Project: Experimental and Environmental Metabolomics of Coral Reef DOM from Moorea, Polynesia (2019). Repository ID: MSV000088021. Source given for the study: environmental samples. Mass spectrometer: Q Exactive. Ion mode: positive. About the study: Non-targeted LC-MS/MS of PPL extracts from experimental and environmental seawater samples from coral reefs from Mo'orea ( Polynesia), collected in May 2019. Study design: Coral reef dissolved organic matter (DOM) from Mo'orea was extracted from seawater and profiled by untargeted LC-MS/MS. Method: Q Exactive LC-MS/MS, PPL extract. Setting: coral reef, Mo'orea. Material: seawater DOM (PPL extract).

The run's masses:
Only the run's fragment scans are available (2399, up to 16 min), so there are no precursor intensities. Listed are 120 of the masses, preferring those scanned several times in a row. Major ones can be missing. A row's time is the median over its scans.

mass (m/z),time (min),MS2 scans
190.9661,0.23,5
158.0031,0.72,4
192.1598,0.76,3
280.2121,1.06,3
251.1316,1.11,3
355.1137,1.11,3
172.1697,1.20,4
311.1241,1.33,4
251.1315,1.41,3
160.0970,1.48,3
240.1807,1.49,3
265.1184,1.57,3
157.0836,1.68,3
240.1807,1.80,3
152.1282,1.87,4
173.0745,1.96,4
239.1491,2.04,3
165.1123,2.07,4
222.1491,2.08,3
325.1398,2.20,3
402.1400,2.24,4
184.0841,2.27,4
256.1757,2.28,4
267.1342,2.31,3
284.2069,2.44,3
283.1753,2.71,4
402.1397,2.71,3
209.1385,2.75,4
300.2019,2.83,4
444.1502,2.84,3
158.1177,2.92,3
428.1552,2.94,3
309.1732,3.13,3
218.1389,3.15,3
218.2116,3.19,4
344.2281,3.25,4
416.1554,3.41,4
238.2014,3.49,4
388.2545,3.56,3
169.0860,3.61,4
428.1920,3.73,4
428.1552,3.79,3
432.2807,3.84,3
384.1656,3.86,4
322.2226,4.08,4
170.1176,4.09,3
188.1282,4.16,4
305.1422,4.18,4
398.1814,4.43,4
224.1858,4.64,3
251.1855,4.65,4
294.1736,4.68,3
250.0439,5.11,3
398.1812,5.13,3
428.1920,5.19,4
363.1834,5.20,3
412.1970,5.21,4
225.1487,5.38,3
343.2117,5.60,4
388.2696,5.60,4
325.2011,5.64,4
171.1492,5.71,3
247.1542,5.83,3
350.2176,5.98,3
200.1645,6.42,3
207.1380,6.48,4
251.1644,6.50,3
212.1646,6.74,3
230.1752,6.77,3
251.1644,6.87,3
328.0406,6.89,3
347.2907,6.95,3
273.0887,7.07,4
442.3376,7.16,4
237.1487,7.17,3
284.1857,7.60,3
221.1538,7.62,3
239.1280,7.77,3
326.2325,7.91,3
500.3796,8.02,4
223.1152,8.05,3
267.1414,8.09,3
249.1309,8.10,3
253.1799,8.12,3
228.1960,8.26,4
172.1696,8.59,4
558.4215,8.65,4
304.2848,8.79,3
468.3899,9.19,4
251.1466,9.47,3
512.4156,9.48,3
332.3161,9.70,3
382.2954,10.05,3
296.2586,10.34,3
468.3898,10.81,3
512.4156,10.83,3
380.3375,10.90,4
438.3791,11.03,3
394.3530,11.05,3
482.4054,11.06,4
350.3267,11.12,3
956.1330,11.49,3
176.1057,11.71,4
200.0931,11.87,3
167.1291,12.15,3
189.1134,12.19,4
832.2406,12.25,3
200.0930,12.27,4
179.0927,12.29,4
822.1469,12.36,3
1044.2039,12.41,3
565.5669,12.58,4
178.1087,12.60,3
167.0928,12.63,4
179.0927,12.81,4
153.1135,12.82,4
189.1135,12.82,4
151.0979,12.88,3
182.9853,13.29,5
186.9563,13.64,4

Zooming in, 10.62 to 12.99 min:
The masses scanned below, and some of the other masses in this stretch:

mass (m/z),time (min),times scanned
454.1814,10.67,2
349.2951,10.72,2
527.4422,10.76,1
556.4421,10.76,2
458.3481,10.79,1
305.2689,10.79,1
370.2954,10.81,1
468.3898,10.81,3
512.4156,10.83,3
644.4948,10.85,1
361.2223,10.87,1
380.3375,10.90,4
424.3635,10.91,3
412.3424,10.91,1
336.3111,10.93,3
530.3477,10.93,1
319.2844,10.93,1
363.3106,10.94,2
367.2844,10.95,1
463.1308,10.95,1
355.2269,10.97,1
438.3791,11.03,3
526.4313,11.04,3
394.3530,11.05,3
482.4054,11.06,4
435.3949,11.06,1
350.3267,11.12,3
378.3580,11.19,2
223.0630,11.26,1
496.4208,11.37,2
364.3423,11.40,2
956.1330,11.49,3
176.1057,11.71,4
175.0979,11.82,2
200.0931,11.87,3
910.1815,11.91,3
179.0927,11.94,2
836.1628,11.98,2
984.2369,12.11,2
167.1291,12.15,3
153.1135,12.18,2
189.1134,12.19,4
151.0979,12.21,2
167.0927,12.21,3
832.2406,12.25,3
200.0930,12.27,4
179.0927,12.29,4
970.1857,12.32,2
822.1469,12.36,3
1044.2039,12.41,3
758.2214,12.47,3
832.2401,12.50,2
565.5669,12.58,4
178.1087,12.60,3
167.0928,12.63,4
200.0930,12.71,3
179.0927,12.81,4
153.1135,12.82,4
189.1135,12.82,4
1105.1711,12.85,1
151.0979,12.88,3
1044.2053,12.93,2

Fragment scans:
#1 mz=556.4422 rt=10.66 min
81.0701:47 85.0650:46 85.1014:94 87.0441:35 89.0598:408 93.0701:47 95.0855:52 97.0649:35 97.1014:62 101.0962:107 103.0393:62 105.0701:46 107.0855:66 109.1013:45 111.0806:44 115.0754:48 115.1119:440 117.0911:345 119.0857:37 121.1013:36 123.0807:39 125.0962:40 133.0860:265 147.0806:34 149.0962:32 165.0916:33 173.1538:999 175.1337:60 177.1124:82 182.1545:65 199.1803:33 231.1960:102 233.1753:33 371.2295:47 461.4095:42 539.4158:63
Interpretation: C28H62NO9+; most likely C28H58O9 as [M+NH4]+. No structure assigned.

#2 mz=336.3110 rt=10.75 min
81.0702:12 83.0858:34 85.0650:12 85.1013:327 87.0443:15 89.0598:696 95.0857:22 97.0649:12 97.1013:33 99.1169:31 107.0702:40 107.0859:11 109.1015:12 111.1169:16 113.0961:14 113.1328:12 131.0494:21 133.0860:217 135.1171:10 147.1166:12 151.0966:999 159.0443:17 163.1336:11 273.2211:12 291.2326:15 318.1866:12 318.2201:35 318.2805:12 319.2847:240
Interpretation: Assigned product ions: 319.2847 C18H39O4+, 151.0966 C6H15O4+, 85.1013 C6H13+. [M+NH4]+ of C18H38O4; probably Triethylene Glycol Monododecyl Ether, CCCCCCCCCCCCOCCOCCOCCO or a near isomer.

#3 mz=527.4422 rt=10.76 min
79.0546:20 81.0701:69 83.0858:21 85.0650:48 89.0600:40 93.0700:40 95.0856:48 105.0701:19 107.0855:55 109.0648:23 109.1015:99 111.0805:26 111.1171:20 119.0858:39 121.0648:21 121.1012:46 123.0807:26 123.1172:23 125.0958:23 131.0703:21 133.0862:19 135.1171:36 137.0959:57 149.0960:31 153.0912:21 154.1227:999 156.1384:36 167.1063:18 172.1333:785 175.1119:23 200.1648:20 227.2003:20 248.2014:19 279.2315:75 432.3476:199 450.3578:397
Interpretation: Peaks explained: 450.3578 C27H48NO4+, 172.1333 C9H18NO2+, 154.1227 C9H16NO+. Tentative composition C30H59N2O5+.

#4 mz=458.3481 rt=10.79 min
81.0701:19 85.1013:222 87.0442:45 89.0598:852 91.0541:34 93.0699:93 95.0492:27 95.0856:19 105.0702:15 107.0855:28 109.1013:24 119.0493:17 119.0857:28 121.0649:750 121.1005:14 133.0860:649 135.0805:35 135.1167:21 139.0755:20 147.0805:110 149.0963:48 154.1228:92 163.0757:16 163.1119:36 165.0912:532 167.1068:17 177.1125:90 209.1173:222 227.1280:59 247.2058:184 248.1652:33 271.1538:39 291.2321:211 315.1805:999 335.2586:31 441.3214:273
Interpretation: Peaks explained: 315.1805 C16H27O6+, 165.0912 C10H13O2+, 121.0649 C8H9O+. Ion formula C25H48NO6+; adduct and structure open. Class: Benzene and substituted derivatives.

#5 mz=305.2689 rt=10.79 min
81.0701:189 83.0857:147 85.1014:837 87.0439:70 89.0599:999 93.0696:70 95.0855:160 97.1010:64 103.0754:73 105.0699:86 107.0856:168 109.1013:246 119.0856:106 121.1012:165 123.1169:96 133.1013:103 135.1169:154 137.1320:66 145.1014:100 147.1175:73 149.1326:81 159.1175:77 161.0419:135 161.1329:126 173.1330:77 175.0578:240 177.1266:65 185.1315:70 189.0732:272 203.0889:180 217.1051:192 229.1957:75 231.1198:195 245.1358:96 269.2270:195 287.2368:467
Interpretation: Peaks explained: 109.1013 C8H13+, 85.1014 C6H13+, 81.0701 C6H9+. C17H37O4+; most likely C17H36O4 as [M+H]+. No structure assigned. Class: Organooxygen compounds.

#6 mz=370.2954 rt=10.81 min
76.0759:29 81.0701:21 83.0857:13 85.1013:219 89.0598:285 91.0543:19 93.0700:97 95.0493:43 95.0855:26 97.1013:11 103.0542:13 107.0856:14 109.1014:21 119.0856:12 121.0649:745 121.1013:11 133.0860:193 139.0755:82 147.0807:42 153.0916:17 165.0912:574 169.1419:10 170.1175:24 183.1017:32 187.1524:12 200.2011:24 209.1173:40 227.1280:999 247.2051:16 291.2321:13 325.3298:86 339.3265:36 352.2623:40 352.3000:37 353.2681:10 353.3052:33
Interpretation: Fragments: 227.1280 C12H19O4+, 121.0649 C8H9O+. C21H40NO4+; most likely C21H36O4 as [M+NH4]+. No structure assigned. Class: Phenol ethers.
Ranked candidates for C21H36O4 [M+NH4]+:
- 29% CCCCCCC(C)(C)c1ccc(OCCOCCOCCO)cc1
- 71% something else

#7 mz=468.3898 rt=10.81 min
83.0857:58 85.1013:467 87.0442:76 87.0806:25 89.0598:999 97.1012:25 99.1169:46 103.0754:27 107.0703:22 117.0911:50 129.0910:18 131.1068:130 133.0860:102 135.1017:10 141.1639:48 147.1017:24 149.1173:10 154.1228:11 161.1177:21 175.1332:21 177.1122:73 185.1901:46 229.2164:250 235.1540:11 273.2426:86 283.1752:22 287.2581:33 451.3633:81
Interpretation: Assigned product ions: 229.2164 C14H29O2+, 85.1013 C6H13+. C24H54NO7+; most likely C24H50O7 as [M+NH4]+. No structure assigned.

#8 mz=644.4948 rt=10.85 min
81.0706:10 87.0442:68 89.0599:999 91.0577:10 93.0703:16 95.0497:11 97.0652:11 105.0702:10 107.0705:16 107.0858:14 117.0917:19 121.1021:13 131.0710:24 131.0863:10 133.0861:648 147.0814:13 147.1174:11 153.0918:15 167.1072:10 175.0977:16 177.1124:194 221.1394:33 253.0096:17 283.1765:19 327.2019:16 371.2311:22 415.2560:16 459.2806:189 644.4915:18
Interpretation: Assigned ions: 133.0861 C6H13O3+, 89.0599 C4H9O2+. C32H70NO11+; most likely C32H66O11 as [M+NH4]+. No structure assigned. Class: Organooxygen compounds.
Ranked candidates for C32H66O11 [M+NH4]+:
- 37% CCCCCCCCCCCCOCCOCCOCCOCCOCCOCCOCCOCCOCCOCCO
- 6% CC(C)CC(C)CC(CC(C)C)OCCOCCOCCOCCOCCOCCOCCOCCOCCOCCO
- 4% CCCCCCCCCCC(C)OCCOCCOCCOCCOCCOCCOCCOCCOCCOCCO (in silico)
- 53% something else

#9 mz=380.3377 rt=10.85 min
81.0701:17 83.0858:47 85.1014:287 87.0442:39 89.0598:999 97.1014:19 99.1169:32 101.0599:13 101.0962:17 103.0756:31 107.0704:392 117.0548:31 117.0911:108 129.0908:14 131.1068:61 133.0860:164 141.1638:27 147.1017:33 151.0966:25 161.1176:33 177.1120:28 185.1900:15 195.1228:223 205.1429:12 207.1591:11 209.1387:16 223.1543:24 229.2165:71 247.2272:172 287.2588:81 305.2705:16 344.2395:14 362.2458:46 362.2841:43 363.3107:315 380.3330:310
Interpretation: Assigned product ions: 363.3107 C20H43O5+, 247.2272 C14H31O3+, 195.1228 C8H19O5+, 117.0911 C6H13O2+, 107.0704 C4H11O3+, 85.1014 C6H13+. [M+NH4]+ of C20H42O5; probably 3,6,9,12-Tetraoxatetracosan-1-ol, CCCCCCCCCCCCOCCOCCOCCOCCO or a near isomer.
Ranked candidates for C20H42O5 [M+NH4]+:
- 32% 3,6,9,12-Tetraoxatetracosan-1-ol, CCCCCCCCCCCCOCCOCCOCCOCCO
- 7% CCCCCCCCCCOCCOCCOCC(C)OCC(C)O (in silico)
- 61% something else

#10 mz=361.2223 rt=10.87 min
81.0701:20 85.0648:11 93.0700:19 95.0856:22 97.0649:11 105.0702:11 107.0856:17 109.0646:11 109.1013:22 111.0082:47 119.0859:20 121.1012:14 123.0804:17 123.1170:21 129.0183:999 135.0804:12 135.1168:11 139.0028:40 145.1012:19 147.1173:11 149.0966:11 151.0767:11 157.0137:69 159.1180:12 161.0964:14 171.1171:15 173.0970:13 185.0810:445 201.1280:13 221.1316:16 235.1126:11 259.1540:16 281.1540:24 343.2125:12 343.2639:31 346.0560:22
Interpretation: Assigned product ions: 185.0810 C9H13O4+, 157.0137 C6H5O5+, 129.0183 C5H5O4+, 111.0082 C5H3O3+. [M+H]+ of C18H32O7: Tributyl citrate, CCCCOC(=O)CC(O)(CC(=O)OCCCC)C(=O)OCCCC, or an isomer much like it. Class: Carboxylic acids and derivatives.
Ranked candidates for C18H32O7 [M+H]+:
- 29% Tributyl citrate, CCCCOC(=O)CC(O)(CC(=O)OCCCC)C(=O)OCCCC
- 4% tris(2-methylpropyl) 2-hydroxypropane-1,2,3-tricarboxylate, CC(C)COC(=O)CC(O)(CC(=O)OCC(C)C)C(=O)OCC(C)C
- 67% something else

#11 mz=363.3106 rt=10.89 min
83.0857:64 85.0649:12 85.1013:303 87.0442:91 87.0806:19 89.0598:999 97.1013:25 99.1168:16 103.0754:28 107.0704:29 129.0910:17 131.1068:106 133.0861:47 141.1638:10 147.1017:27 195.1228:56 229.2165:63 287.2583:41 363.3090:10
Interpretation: Elutes with scan 9, and together they fit one molecule, C20H42O5, as [M+NH4]+ there and [M+H]+ here. The ion is then C20H43O5+.

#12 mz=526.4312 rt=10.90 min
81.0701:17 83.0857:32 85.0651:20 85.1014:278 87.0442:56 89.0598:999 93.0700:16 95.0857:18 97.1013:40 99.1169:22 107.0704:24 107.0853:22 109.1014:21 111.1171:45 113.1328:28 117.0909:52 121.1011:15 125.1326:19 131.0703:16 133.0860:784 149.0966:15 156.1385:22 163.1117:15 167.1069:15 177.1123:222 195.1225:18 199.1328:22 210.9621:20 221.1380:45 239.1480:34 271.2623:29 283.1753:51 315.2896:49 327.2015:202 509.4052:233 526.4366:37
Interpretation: C27H60NO8+; most likely C27H56O8 as [M+NH4]+. No structure assigned.
Ranked candidates for C27H56O8 [M+NH4]+:
- 19% CCCCCCCCCCCCCOCCOCCOCCOCCOCCOCCOCCO
- 10% CCCCCCCCCCCC(C)OCCOCCOCCOCCOCCOCCOCCO (in silico)
- 71% something else

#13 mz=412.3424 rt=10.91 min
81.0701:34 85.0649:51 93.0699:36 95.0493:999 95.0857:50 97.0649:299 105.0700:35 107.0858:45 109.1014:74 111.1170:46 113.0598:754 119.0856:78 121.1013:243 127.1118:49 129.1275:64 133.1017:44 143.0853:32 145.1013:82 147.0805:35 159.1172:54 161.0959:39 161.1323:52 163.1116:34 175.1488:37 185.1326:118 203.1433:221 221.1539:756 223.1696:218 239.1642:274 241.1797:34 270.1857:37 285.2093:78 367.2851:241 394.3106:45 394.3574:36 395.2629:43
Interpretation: Assigned ions: 239.1642 C14H23O3+, 221.1539 C14H21O2+, 121.1013 C9H13+, 113.0598 C6H9O2+, 97.0649 C6H9O+, 95.0493 C6H7O+. Ion formula C24H46NO4+; adduct and structure open.

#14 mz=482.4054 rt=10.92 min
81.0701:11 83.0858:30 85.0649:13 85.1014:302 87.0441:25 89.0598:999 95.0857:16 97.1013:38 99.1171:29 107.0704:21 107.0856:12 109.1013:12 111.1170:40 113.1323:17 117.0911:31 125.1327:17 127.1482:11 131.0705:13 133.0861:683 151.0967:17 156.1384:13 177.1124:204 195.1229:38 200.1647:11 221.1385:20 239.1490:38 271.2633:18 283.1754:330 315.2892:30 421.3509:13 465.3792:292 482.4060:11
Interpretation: Fragments: 465.3792 C25H53O7+, 283.1754 C12H27O7+, 85.1014 C6H13+. C25H56NO7+; most likely C25H52O7 as [M+NH4]+. No structure assigned. Class: Organooxygen compounds.

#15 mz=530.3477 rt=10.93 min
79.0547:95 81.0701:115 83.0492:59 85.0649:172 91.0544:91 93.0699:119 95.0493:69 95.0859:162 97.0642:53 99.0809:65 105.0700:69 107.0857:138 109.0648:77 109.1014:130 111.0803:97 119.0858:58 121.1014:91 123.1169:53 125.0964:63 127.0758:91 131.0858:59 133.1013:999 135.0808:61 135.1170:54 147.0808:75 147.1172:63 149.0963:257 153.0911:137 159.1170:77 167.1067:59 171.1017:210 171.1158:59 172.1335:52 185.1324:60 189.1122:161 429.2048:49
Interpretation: Fragments: 189.1122 C9H17O4+, 171.1017 C9H15O3+, 149.0963 C10H13O+, 133.1013 C10H13+, 95.0859 C7H11+, 85.0649 C5H9O+. Tentative composition C31H48NO6+.

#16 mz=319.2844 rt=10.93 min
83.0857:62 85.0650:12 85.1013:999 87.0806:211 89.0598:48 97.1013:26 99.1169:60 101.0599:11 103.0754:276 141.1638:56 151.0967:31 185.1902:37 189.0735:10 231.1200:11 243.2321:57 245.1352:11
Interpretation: Appears at about the same time as scan 2, and the two masses fit one molecule, C18H38O4, as [M+NH4]+ there and [M+H]+ here. The ion is then C18H39O4+.

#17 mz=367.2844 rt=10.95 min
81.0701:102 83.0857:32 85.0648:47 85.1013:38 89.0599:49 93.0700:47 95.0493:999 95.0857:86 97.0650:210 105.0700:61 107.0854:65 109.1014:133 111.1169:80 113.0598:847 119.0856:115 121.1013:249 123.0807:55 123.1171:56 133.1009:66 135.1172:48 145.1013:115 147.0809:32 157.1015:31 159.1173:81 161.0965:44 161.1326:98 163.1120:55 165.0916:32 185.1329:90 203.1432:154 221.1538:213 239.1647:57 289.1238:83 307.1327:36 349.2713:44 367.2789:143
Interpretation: Peaks explained: 221.1538 C14H21O2+, 121.1013 C9H13+, 113.0598 C6H9O2+, 109.1014 C8H13+, 97.0650 C6H9O+, 95.0493 C6H7O+. Ion formula C22H39O4+; adduct and structure open.

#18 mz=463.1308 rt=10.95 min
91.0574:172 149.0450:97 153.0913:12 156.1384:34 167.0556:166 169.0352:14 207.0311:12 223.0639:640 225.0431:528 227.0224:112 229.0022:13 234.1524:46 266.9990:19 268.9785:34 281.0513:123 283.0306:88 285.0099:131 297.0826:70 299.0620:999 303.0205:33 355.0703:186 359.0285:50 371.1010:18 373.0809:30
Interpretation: Level 2: C23H25F3N2O5S | [M+H-2H2O]+ | CC1CN(c2ccc(OC(F)(F)F)cc2)CC(C)N1S(=O)(=O)c1cccc2c1CC(C(=O)O)C2

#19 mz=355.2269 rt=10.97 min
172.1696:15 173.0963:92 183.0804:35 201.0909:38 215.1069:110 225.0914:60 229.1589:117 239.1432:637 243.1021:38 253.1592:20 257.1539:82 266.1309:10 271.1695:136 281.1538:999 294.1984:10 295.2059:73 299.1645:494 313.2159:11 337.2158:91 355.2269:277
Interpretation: Fragment formulas: 299.1645 C19H23O3+, 281.1538 C19H21O2+, 271.1695 C18H23O2+, 239.1432 C17H19O+. Ion formula C23H31O3+; adduct and structure open.

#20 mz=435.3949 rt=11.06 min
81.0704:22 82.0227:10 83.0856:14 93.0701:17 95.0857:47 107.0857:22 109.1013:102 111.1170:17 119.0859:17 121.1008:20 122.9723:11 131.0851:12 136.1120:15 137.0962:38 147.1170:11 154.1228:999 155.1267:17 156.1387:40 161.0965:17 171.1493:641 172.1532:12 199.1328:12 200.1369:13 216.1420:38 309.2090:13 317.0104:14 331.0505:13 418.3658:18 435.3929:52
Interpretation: Peaks explained: 171.1493 C9H19N2O+, 156.1387 C9H18NO+, 154.1228 C9H16NO+, 109.1013 C8H13+, 95.0857 C7H11+. Ion formula C27H51N2O2+; adduct and structure open.

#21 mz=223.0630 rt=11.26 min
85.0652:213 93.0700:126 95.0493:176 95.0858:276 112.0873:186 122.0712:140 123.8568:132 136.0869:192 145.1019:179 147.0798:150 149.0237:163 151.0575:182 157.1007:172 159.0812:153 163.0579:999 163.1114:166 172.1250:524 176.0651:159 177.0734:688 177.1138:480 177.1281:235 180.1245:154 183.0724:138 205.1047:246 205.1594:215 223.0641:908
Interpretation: Fragments with one fitting formula: 136.0869 C7H10N3+, 122.0712 C6H8N3+, 95.0858 C7H11+, 95.0493 C6H7O+, 85.0652 C5H9O+.

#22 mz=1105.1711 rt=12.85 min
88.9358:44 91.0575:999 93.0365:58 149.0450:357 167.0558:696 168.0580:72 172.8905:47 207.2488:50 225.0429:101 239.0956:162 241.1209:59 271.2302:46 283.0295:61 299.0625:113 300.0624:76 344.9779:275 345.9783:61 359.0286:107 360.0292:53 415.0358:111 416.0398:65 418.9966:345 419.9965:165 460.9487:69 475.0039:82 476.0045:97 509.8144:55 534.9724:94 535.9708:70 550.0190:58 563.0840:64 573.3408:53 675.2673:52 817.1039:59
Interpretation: Likely siloxane background ion.

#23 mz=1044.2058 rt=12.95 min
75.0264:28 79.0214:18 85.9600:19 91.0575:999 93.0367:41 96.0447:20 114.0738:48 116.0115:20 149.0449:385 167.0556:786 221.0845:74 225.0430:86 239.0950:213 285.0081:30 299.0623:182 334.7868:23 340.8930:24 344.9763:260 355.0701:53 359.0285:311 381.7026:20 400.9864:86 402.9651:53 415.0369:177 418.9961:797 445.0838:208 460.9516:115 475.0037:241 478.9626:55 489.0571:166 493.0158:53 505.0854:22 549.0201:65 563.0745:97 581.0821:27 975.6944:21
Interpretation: Likely siloxane background ion.

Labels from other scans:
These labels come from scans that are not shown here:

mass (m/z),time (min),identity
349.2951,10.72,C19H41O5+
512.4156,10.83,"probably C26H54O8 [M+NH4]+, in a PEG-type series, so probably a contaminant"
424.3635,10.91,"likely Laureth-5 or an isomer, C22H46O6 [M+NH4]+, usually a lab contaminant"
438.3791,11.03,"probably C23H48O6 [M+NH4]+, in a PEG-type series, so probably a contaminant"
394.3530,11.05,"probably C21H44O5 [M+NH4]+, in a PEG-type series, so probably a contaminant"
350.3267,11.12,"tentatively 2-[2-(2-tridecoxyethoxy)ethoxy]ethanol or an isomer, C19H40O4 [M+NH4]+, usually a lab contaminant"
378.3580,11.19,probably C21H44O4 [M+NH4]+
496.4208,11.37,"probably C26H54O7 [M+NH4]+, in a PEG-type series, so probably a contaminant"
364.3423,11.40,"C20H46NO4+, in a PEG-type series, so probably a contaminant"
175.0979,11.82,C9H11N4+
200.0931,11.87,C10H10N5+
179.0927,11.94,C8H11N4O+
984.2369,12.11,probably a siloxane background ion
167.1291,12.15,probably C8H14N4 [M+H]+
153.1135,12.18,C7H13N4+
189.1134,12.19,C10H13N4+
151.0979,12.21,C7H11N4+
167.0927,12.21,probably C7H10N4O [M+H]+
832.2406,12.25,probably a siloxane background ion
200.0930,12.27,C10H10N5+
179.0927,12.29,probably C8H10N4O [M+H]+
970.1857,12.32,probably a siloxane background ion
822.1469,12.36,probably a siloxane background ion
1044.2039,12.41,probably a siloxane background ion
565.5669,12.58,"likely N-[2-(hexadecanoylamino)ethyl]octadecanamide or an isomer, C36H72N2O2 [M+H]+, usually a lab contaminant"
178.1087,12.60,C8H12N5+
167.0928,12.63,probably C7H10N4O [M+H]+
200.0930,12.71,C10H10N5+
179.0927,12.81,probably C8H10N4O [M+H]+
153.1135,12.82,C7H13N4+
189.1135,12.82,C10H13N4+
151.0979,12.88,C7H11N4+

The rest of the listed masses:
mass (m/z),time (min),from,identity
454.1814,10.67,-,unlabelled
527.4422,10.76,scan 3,tentatively C30H59N2O5+
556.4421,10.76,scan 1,"probably C28H58O9 [M+NH4]+, in a PEG-type series, so probably a contaminant"
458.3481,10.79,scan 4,"C25H48NO6+, in a PEG-type series, so probably a contaminant"
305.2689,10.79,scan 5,probably C17H36O4 [M+H]+
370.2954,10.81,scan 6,"probably C21H36O4 [M+NH4]+, in a PEG-type series, so probably a contaminant"
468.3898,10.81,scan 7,"probably C24H50O7 [M+NH4]+, in a PEG-type series, so probably a contaminant"
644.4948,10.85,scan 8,"probably C32H66O11 [M+NH4]+, in a PEG-type series, so probably a contaminant"
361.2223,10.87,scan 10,"Tributyl citrate or an isomer, C18H32O7 [M+H]+, usually a lab contaminant"
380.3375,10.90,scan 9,"likely 3,6,9,12-Tetraoxatetracosan-1-ol or an isomer, C20H42O5 [M+NH4]+, usually a lab contaminant"
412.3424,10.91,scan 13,C24H46NO4+
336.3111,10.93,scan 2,"likely Triethylene Glycol Monododecyl Ether or an isomer, C18H38O4 [M+NH4]+, usually a lab contaminant"
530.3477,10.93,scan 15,tentatively C31H48NO6+
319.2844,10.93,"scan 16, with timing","probably [M+H]+ of the molecule that gives 336.3111 (likely Triethylene Glycol Monododecyl Ether or an isomer), usually a lab contaminant"
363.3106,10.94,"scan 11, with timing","probably [M+H]+ of the molecule that gives 380.3375 (likely 3,6,9,12-Tetraoxatetracosan-1-ol or an isomer), usually a lab contaminant"
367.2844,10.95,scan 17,C22H39O4+
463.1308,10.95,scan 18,"putatively CC1CN(c2ccc(OC(F)(F)F)cc2)CC(C)N1S(=O)(=O)c1cccc2c1CC(C(=O)O)C2, C23H25F3N2O5S [M+H-2H2O]+"
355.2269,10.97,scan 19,C23H31O3+
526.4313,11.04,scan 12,"probably C27H56O8 [M+NH4]+, in a PEG-type series, so probably a contaminant"
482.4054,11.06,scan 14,"probably C25H52O7 [M+NH4]+, in a PEG-type series, so probably a contaminant"
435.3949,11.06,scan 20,C27H51N2O2+
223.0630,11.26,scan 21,unlabelled
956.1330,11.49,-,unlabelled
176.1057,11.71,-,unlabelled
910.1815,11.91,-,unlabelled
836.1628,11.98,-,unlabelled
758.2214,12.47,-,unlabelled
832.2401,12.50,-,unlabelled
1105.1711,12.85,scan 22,probably a siloxane background ion
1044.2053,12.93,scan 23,probably a siloxane background ion

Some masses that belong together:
- At 10.90 min, 2 masses probably come from one molecule, likely 3,6,9,12-Tetraoxatetracosan-1-ol or an isomer (C20H42O5), usually a lab contaminant: 380.3375 [M+NH4]+ and 363.3106 [M+H]+.
- At 10.93 min, 2 masses probably come from one molecule, likely Triethylene Glycol Monododecyl Ether or an isomer (C18H38O4), usually a lab contaminant: 336.3111 [M+NH4]+ and 319.2844 [M+H]+.